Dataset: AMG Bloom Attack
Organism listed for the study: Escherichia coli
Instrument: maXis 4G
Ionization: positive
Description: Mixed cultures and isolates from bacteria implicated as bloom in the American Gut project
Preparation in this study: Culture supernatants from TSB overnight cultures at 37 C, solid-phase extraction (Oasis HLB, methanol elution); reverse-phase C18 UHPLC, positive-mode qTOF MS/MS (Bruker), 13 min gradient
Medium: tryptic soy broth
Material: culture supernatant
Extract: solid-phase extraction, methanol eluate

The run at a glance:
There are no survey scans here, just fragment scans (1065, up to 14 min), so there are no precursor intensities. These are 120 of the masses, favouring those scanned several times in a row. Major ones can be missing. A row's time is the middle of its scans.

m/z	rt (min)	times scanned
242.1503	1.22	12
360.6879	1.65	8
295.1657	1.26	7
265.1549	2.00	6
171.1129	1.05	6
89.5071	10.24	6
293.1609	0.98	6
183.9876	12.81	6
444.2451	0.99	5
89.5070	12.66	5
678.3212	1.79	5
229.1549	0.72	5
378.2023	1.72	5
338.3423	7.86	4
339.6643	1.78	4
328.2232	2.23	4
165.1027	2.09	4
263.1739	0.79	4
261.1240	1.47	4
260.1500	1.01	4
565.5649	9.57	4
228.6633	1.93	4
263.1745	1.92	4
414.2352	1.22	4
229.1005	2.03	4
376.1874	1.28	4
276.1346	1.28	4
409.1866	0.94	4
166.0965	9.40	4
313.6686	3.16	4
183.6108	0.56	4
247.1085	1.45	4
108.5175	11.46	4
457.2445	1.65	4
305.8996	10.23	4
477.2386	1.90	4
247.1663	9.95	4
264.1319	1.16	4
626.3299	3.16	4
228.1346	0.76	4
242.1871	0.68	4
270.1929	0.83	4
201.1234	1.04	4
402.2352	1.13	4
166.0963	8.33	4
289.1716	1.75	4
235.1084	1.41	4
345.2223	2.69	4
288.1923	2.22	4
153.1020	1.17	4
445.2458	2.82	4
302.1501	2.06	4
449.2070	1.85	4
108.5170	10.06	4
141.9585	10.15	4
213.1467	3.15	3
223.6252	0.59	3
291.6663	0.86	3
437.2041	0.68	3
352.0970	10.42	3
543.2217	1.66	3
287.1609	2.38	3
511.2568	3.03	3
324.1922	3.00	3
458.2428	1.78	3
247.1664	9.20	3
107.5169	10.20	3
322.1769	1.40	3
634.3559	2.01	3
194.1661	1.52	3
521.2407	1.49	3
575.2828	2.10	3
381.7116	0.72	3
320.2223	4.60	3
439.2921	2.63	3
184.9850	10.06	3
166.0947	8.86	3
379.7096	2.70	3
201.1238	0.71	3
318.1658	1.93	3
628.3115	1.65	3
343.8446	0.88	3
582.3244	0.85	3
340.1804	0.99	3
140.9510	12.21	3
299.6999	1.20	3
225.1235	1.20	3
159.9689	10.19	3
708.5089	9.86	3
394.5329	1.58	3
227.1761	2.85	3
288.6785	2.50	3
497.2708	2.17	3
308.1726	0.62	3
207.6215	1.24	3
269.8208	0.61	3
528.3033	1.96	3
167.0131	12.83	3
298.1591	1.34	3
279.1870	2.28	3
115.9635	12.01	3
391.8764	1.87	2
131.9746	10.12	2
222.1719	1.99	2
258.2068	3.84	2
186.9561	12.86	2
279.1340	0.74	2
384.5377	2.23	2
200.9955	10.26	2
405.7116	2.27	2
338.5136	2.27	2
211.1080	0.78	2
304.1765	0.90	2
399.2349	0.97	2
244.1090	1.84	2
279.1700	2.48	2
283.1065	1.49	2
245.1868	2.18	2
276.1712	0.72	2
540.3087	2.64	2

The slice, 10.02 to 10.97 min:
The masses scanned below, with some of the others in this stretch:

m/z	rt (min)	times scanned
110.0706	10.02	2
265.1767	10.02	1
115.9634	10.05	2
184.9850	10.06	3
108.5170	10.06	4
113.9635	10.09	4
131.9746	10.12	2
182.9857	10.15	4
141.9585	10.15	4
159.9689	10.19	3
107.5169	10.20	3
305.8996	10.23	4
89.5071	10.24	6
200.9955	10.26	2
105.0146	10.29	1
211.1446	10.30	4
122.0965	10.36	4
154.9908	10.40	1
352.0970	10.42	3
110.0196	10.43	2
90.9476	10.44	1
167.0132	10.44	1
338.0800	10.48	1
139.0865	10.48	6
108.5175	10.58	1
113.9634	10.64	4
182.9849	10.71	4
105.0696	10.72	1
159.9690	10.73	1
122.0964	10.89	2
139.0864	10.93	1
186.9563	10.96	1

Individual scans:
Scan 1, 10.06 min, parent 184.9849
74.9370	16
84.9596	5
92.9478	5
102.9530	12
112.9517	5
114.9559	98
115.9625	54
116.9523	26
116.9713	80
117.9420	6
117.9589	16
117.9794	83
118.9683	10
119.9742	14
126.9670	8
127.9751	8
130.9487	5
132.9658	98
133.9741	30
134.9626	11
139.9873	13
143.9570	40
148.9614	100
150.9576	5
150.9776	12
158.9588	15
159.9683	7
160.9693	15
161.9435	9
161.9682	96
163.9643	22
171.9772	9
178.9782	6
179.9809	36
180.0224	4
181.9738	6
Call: Likely inorganic or metal-containing ion.

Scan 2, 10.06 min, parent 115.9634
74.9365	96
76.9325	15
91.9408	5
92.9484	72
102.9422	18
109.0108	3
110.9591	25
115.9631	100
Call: Likely inorganic or metal-containing ion.

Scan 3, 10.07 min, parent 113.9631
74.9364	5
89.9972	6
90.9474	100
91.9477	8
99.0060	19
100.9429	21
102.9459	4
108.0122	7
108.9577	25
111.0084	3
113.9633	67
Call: Likely inorganic or metal-containing ion.

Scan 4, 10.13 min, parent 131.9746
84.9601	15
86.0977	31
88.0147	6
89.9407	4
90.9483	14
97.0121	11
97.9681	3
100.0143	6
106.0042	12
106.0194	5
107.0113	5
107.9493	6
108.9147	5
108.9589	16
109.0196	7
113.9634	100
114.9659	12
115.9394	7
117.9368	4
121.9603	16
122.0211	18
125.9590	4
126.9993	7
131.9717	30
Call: Likely iron adduct ion: FeC2H6NO2+. A better scan would help confirm this.

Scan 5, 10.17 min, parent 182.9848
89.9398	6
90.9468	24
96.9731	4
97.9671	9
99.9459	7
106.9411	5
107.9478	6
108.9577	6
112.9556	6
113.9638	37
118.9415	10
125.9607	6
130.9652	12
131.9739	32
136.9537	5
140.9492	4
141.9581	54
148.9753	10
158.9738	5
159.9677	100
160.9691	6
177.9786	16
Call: Likely inorganic or metal-containing ion.

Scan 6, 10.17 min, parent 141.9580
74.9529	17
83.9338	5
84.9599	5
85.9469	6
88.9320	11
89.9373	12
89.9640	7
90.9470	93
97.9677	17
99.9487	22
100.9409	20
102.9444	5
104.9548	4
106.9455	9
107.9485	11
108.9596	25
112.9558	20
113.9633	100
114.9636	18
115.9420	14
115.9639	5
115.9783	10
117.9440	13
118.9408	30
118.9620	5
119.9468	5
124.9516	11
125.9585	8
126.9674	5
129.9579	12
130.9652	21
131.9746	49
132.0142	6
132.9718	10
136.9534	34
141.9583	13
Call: Likely inorganic or metal-containing ion.

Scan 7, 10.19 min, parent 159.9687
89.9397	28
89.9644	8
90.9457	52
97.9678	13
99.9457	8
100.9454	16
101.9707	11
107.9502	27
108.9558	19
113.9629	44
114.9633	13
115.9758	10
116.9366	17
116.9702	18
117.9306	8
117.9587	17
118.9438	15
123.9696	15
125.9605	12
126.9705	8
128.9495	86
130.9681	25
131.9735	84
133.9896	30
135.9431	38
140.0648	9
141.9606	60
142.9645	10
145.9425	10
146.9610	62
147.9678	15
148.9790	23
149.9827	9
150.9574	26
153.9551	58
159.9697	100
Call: Likely inorganic or metal-containing ion.

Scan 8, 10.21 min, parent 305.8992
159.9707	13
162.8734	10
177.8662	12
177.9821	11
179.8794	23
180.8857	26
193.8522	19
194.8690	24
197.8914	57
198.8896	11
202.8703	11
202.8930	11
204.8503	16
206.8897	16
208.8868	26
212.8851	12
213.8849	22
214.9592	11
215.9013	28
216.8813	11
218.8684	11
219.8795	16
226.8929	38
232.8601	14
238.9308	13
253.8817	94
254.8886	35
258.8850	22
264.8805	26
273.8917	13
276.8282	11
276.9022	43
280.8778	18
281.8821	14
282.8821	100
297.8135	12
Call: Likely inorganic or metal-containing ion. A better scan would help confirm this.

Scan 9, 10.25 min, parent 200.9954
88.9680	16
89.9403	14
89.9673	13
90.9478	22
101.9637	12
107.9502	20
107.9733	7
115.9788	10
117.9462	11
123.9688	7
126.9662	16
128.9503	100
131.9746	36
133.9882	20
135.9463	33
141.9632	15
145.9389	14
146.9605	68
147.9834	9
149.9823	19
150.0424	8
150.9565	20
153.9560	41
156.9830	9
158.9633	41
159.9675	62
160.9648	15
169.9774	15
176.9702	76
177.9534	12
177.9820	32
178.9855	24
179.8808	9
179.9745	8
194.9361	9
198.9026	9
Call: Likely inorganic or metal-containing ion.

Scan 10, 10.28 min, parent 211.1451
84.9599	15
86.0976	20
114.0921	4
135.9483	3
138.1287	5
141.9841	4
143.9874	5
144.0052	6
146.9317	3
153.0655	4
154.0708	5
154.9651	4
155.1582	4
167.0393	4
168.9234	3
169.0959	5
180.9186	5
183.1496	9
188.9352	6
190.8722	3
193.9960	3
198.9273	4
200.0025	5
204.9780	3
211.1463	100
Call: Losses from the precursor: CO to 183.1496. Low-mass fragments fit 138.1287 C9H16N+, 86.0976 C5H12N+.

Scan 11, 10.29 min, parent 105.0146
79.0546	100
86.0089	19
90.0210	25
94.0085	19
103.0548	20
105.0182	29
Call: Unassigned.

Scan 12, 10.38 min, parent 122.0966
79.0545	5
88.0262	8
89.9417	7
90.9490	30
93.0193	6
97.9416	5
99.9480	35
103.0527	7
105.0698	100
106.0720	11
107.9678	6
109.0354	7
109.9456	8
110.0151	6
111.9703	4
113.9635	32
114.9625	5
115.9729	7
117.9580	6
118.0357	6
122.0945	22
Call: Ion formula C8H12N+; adduct and structure open. A better scan would help confirm this.

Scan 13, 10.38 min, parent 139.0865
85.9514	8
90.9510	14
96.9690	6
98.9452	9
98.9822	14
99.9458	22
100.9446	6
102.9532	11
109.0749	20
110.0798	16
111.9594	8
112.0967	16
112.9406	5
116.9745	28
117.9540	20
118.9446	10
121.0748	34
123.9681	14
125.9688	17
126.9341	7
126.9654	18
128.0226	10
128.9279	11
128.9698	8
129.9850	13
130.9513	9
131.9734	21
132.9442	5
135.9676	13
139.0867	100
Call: Best ion formula, uncertain: C7H11N2O+. Much of the strong signal is not assigned to this ion.

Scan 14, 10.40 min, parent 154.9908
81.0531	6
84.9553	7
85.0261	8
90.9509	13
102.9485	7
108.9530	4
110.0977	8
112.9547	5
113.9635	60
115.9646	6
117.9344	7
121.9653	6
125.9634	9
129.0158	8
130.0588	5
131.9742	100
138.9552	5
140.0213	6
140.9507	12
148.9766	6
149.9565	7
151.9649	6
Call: Likely inorganic or metal-containing ion.

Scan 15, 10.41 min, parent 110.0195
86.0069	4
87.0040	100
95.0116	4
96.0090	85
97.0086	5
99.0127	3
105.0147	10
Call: Likely inorganic or metal-containing ion. A better scan would help confirm this.

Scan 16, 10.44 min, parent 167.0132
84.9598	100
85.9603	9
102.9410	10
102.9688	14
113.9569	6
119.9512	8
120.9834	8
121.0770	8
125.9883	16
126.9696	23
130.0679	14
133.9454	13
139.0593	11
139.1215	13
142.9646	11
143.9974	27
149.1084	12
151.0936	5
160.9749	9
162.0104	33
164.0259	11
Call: Likely calcium adduct ion: CaC5H7N2O2+. A better scan would help confirm this.

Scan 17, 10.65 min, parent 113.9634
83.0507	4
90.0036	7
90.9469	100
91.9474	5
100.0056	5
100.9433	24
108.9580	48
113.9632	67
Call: Likely inorganic or metal-containing ion.

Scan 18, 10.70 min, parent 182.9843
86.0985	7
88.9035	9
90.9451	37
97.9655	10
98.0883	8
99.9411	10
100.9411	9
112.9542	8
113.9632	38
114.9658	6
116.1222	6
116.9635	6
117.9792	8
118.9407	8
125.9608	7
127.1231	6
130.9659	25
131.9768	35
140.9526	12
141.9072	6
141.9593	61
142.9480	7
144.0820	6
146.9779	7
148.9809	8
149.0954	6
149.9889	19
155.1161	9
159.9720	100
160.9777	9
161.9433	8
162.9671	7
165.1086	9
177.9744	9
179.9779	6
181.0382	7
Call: Likely inorganic or metal-containing ion.

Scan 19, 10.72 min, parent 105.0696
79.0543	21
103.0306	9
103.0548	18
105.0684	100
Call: Ion formula C8H9+; adduct and structure open.

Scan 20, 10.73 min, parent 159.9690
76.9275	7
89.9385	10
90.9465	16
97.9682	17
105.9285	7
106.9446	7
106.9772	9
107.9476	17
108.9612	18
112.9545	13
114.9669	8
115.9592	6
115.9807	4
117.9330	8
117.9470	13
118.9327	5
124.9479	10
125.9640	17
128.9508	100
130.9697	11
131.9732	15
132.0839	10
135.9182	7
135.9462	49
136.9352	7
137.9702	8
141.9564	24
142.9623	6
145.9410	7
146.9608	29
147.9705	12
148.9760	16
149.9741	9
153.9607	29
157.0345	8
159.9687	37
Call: Likely inorganic or metal-containing ion. A better scan would help confirm this.

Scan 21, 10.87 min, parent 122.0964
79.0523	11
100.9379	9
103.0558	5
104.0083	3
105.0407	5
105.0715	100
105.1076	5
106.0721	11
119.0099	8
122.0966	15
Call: Ion formula C8H12N+; adduct and structure open. A better scan would help confirm this.

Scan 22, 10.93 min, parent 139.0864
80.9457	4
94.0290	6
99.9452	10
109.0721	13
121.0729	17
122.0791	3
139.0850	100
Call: Ion formula C7H11N2O+; adduct and structure open. A better scan would help confirm this.

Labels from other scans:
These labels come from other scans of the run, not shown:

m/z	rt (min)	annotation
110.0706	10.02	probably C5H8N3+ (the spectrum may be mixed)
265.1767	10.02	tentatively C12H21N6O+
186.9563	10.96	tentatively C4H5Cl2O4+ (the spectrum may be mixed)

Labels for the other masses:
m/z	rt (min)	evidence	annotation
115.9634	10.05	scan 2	probably an inorganic or metal-containing ion
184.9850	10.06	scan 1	probably an inorganic or metal-containing ion
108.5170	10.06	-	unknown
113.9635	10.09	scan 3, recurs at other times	probably an inorganic or metal-containing ion (perhaps background, or a peak's tail)
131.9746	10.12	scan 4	probably an iron adduct ion
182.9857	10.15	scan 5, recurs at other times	probably an inorganic or metal-containing ion (perhaps background, or a peak's tail)
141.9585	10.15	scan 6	probably an inorganic or metal-containing ion
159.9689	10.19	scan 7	probably an inorganic or metal-containing ion
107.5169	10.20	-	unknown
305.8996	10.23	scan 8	probably an inorganic or metal-containing ion
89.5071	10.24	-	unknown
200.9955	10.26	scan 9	probably an inorganic or metal-containing ion
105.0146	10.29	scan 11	unknown
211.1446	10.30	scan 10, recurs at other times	unknown (perhaps background, or a peak's tail)
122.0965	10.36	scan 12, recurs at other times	probably C8H12N+ (perhaps background, or a peak's tail)
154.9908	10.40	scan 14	probably an inorganic or metal-containing ion
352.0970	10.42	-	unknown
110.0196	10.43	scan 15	probably an inorganic or metal-containing ion
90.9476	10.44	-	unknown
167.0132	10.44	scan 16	probably a calcium adduct ion
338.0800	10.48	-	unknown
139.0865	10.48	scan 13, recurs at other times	tentatively C7H11N2O+ (the spectrum may be mixed) (perhaps background, or a peak's tail)
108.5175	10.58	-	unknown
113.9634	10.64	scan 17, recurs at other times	probably an inorganic or metal-containing ion (perhaps background, or a peak's tail)
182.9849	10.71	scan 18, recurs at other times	probably an inorganic or metal-containing ion (perhaps background, or a peak's tail)
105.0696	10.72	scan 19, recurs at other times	probably C8H9+ (perhaps background, or a peak's tail)
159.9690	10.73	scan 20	probably an inorganic or metal-containing ion
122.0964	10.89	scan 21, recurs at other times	probably C8H12N+ (perhaps background, or a peak's tail)
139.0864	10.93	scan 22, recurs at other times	probably C7H11N2O+ (perhaps background, or a peak's tail)